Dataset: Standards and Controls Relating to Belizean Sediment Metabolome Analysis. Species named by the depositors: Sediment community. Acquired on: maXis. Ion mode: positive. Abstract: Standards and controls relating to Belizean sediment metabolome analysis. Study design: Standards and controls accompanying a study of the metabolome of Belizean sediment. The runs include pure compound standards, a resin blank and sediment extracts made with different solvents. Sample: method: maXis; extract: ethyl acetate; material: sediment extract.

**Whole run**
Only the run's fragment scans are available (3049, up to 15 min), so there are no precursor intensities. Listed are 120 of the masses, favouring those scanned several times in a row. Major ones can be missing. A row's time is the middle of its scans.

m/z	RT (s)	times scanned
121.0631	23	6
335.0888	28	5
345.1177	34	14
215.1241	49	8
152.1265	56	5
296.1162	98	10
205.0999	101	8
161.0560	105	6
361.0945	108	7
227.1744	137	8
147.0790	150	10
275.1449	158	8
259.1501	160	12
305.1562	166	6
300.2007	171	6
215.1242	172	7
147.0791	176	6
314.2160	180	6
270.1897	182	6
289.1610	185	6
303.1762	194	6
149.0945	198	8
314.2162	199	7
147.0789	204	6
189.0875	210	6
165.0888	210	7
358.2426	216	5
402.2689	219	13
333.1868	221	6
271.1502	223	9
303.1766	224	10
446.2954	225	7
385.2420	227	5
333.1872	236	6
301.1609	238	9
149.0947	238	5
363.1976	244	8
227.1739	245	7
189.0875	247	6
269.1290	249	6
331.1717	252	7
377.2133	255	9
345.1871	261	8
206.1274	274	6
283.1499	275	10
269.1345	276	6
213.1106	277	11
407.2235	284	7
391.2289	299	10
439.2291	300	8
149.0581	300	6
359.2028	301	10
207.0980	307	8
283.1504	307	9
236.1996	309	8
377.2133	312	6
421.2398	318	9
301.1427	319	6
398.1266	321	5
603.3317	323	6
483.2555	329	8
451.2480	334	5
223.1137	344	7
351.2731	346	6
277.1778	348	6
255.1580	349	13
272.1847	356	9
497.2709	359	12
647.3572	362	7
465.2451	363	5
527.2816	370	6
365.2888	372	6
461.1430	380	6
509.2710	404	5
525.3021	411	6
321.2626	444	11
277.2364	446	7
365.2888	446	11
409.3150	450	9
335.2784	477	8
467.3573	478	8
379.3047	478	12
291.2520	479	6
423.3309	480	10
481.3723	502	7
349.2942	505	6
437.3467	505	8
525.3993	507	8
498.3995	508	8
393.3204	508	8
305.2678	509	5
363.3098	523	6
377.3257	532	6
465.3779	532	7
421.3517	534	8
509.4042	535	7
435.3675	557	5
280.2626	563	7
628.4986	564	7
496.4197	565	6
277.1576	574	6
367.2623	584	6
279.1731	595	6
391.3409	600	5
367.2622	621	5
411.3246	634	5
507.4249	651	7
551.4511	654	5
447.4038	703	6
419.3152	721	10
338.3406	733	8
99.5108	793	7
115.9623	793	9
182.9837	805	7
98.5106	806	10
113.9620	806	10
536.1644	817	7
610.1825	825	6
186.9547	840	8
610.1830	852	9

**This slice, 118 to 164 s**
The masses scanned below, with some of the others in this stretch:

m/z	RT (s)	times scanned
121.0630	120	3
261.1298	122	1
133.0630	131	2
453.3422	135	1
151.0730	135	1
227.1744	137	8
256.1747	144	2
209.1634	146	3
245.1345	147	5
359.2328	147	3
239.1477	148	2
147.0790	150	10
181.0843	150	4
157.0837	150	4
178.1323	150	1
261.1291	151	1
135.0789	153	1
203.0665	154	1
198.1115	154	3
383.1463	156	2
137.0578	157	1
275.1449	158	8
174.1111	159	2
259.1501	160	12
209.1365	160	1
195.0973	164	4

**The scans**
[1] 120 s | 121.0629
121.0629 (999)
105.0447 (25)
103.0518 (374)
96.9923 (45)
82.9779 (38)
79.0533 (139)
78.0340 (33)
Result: Neutral losses: H2O to 103.0518, C2H2O to 79.0533. Fragments with one fitting formula: 79.0533 C6H7+, 78.0340 C5H4N+. No formula scored well. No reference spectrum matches.

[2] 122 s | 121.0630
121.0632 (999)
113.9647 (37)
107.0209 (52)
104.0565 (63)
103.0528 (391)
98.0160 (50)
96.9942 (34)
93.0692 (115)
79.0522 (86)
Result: Neutral losses: H2O to 103.0528, C2H2O to 79.0522. Fragments with one fitting formula: 103.0528 C8H7+, 93.0692 C7H9+. No formula scored well. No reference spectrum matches.

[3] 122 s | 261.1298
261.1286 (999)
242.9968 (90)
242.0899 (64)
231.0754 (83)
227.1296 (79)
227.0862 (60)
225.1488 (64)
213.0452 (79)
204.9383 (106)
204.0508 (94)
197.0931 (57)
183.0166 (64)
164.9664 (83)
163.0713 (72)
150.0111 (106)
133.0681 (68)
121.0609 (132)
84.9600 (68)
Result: The ion is C10H22NaO6+. Another ion of the same compound would help confirm this.

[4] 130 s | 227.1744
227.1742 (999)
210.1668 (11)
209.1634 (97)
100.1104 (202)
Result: Ion C12H23N2O2+, likely [M+H]+ of C12H22N2O2; structure open. A better scan would help confirm this. Estimated probability 0.78.
Structure candidates for C12H22N2O2 [M+H]+, most likely first: 1,8-diazacyclotetradecane-2,7-dione, O=C1CCCCC(=O)NCCCCCCN1: 35%; other: 65%
Peak formulas, by exact mass: 100.1104 C6H14N+ (loss of C6H9NO2); 209.1634 C12H21N2O+ (loss of H2O); 227.1742 C12H23N2O2+ (precursor)

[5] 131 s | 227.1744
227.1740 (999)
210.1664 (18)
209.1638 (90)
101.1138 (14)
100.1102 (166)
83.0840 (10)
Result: The ion is C12H23N2O2+. A better scan would help confirm this.

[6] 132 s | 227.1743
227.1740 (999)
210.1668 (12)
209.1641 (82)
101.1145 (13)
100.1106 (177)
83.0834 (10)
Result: Tentatively 1,8-diazacyclotetradecane-2,7-dione, O=C1CCCCC(=O)NCCCCCCN1 (C12H22N2O2, [M+H]+). Estimated probability 0.64.
Structure candidates for C12H22N2O2 [M+H]+, most likely first: 1,8-diazacyclotetradecane-2,7-dione, O=C1CCCCC(=O)NCCCCCCN1: 64%; other: 36%
Peak formulas, by exact mass: 100.1106 C6H14N+ (loss of C6H9NO2); 209.1641 C12H21N2O+ (loss of H2O); 227.1740 C12H23N2O2+ (precursor)

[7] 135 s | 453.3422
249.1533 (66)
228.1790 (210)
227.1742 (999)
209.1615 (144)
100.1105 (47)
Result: Tentative composition C24H45N4O4+. A better scan would help confirm this. Estimated probability 0.88.
Peak formulas, by exact mass: 100.1105 C6H14N+; 227.1742 C12H23N2O2+; 249.1533 C9H21N4O4+

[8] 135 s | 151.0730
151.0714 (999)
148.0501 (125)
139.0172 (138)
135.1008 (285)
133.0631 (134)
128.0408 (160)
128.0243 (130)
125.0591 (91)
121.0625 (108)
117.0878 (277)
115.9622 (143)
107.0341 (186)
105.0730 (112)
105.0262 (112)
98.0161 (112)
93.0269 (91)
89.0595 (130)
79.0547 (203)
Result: Neutral losses: CH2O to 121.0625. Fragments with one fitting formula: 125.0591 C7H9O2+, 89.0595 C4H9O2+. Often a marker: 89.0595 (polyethylene glycol unit); isomers are possible. No formula scored well. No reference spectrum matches.

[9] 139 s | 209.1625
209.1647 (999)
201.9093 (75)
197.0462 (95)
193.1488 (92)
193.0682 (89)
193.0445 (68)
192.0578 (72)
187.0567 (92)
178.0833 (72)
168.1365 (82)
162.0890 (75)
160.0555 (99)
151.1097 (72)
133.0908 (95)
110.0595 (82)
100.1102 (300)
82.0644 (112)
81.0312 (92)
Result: Fragments with one fitting formula: 110.0595 C6H8NO+, 82.0644 C5H8N+. No formula scored well. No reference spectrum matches.

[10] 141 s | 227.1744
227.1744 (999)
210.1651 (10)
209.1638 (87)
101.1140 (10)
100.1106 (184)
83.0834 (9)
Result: Tentatively 1,8-diazacyclotetradecane-2,7-dione, O=C1CCCCC(=O)NCCCCCCN1 (C12H22N2O2, [M+H]+). Estimated probability 0.64.
Structure candidates for C12H22N2O2 [M+H]+, most likely first: 1,8-diazacyclotetradecane-2,7-dione, O=C1CCCCC(=O)NCCCCCCN1: 64%; other: 36%
Peak formulas, by exact mass: 100.1106 C6H14N+ (loss of C6H9NO2); 209.1638 C12H21N2O+ (loss of H2O); 227.1744 C12H23N2O2+ (precursor)

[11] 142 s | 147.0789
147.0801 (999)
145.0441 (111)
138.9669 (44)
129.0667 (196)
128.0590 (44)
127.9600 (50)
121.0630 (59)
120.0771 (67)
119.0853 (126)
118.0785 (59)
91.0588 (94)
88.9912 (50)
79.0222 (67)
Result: Neutral losses: H2O to 129.0667. Fragments with one fitting formula: 119.0853 C9H11+. No formula scored well. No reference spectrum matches.

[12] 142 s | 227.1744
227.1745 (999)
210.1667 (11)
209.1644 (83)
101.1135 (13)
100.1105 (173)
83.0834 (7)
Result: Ion C12H23N2O2+, likely [M+H]+ of C12H22N2O2; structure open. A better scan would help confirm this. Estimated probability 0.77.
Structure candidates for C12H22N2O2 [M+H]+, most likely first: 1,8-diazacyclotetradecane-2,7-dione, O=C1CCCCC(=O)NCCCCCCN1: 12%; other: 88%
Peak formulas, by exact mass: 100.1105 C6H14N+ (loss of C6H9NO2); 227.1745 C12H23N2O2+ (precursor)

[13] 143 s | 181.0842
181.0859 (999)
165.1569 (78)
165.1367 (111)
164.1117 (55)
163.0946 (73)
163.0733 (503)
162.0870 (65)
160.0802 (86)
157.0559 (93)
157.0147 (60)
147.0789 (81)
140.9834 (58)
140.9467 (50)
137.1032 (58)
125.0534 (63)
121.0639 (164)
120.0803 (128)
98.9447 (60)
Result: Neutral losses: H2O to 163.0733. Fragments with one fitting formula: 121.0639 C8H9O+, 120.0803 C8H10N+. Often a marker: 120.0803 (phenylalanine immonium); isomers are possible. No formula scored well. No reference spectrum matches.

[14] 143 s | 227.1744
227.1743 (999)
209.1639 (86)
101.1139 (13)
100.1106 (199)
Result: Tentatively 1,8-diazacyclotetradecane-2,7-dione, O=C1CCCCC(=O)NCCCCCCN1 (C12H22N2O2, [M+H]+). Estimated probability 0.64.
Structure candidates for C12H22N2O2 [M+H]+, most likely first: 1,8-diazacyclotetradecane-2,7-dione, O=C1CCCCC(=O)NCCCCCCN1: 64%; other: 36%
Peak formulas, by exact mass: 100.1106 C6H14N+ (loss of C6H9NO2); 209.1639 C12H21N2O+ (loss of H2O); 227.1743 C12H23N2O2+ (precursor)

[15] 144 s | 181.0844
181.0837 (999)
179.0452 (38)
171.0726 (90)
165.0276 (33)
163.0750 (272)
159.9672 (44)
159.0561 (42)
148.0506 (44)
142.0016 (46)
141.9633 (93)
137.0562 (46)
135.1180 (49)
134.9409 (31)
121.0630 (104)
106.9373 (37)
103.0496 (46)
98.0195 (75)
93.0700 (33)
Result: Neutral losses: C2H4O2 to 121.0630. No formula scored well. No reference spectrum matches.

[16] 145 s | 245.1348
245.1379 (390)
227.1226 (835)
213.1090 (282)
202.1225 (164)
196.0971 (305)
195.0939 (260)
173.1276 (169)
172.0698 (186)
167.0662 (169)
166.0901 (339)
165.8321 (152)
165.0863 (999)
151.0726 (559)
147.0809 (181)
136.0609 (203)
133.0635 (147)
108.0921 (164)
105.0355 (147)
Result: Neutral losses: H2O to 227.1226. Fragments with one fitting formula: 173.1276 C8H17N2O2+, 172.0698 C6H10N3O3+. No formula scored well. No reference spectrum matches.

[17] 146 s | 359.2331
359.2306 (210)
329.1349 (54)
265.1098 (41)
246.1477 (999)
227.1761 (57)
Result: Tentative formulas, best first: C21H31N2O3+ 0.23. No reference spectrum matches.

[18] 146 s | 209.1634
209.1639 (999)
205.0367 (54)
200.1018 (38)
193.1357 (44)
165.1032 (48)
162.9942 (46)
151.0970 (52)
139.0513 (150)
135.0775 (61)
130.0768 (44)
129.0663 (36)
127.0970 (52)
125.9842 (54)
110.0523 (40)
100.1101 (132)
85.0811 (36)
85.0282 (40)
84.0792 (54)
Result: Tentative composition C12H21N2O+. Another ion of the same compound would help confirm this.

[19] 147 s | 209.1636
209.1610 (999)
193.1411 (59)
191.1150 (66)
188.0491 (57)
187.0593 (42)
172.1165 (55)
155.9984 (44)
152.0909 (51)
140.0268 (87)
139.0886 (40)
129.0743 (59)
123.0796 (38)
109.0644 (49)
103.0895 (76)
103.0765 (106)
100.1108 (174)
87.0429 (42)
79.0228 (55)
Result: Fragments with one fitting formula: 123.0796 C8H11O+, 109.0644 C7H9O+, 100.1108 C6H14N+. No formula scored well. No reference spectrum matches.

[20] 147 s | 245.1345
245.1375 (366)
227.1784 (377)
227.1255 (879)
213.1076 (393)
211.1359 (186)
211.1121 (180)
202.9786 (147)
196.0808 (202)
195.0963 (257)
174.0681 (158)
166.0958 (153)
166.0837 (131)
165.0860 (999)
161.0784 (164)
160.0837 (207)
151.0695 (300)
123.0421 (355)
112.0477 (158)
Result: Neutral losses: CH4O to 213.1076. Fragments with one fitting formula: 166.0958 C8H12N3O+. No formula scored well. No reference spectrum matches.

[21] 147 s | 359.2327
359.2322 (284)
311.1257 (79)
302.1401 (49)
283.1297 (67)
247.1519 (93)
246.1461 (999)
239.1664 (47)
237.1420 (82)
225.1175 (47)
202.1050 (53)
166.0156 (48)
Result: Tentative composition C21H31N2O3+. Estimated probability 0.59.
Peak formulas, by exact mass: 246.1461 C15H20NO2+ (loss of C6H11NO)

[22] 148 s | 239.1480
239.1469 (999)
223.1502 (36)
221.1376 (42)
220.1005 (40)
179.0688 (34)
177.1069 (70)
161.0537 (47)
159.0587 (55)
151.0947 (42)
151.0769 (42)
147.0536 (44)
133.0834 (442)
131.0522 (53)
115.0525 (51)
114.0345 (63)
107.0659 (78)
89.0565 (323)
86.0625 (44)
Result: Tentative composition C10H23O6+. Another ion of the same compound would help confirm this.

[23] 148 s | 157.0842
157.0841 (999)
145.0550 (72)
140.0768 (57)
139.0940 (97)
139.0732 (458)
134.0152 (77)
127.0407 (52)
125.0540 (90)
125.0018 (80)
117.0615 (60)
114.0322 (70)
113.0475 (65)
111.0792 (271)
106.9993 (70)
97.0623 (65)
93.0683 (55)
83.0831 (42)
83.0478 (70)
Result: Neutral losses: H2O to 139.0732, CH2O2 to 111.0792, C2H4O2 to 97.0623, CH2O2 + H2O to 93.0683. No formula scored well. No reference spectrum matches.

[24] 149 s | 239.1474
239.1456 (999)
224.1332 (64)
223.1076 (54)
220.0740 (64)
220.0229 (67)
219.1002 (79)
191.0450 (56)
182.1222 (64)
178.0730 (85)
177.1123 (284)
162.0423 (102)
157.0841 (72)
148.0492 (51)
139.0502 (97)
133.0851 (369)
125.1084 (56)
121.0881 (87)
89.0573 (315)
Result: Fragments with one fitting formula: 133.0851 C6H13O3+. Often a marker: 133.0851 (polyethylene glycol unit); isomers are possible. No formula scored well. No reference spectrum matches.

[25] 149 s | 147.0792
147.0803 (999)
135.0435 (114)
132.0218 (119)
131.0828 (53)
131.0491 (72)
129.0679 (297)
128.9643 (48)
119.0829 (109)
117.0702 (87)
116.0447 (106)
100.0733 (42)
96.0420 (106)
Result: Neutral losses: H2O to 129.0679, CO to 119.0829. No formula scored well. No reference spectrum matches.

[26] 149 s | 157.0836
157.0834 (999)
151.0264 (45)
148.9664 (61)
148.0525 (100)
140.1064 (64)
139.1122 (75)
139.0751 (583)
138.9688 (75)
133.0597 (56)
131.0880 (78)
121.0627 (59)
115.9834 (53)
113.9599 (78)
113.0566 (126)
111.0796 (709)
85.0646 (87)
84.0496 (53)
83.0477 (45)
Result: Tentative composition C6H14NaO3+. A better scan would help confirm this.

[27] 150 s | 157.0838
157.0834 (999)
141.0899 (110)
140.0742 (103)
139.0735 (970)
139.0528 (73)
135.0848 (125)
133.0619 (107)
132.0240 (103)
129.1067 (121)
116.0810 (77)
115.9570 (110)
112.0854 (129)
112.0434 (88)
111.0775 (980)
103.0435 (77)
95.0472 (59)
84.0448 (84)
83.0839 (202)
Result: Tentative composition C6H14NaO3+. A better scan would help confirm this.

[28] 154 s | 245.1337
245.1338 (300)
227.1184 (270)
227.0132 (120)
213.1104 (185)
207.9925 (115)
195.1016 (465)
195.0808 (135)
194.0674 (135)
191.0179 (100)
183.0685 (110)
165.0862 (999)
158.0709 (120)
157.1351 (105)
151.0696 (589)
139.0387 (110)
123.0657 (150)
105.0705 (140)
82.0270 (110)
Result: Fragments with one fitting formula: 123.0657 C5H7N4+. No formula scored well. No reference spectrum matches.

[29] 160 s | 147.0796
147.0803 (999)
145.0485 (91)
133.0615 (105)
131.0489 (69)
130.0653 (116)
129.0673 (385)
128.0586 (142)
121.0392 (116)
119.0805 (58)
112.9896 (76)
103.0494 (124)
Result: Ion C10H11O+, likely [M+H]+ of C10H10O; structure open.

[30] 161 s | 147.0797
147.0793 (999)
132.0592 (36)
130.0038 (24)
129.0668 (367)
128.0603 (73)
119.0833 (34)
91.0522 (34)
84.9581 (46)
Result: Tentative composition C10H11O+. A better scan would help confirm this.

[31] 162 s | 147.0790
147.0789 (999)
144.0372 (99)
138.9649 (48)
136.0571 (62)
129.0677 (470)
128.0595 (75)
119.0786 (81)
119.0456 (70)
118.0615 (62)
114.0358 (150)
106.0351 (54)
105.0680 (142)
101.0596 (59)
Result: Neutral losses: H2O to 129.0677, C2H2O to 105.0680. No formula scored well. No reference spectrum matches.

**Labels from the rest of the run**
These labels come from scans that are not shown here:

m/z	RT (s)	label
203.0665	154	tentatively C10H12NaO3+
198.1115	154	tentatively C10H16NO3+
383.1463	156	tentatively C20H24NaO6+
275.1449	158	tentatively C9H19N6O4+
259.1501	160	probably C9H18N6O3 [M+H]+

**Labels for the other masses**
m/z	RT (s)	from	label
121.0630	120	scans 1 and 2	unassigned
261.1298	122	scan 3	probably C10H22NaO6+
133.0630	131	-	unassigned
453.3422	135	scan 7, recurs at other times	tentatively C24H45N4O4+ (perhaps background, or a peak's tail)
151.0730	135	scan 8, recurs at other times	unassigned (perhaps background, or a peak's tail)
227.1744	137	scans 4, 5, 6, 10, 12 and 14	tentatively 1,8-diazacyclotetradecane-2,7-dione, C12H22N2O2 [M+H]+, usually a lab contaminant
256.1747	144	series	probably a PEG-type polymer or detergent, in a series 44.026 Da apart in neutral mass
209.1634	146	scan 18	tentatively C12H21N2O+
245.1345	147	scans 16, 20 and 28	unassigned
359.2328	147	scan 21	tentatively C21H31N2O3+
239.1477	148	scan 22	tentatively C10H23O6+
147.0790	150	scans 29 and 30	probably C10H10O [M+H]+
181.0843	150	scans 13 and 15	unassigned
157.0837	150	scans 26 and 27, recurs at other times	tentatively C6H14NaO3+ (perhaps background, or a peak's tail)
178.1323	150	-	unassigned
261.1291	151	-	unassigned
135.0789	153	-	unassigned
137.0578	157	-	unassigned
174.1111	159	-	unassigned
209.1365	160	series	probably a PEG-type polymer or detergent, in a series 44.026 Da apart in neutral mass
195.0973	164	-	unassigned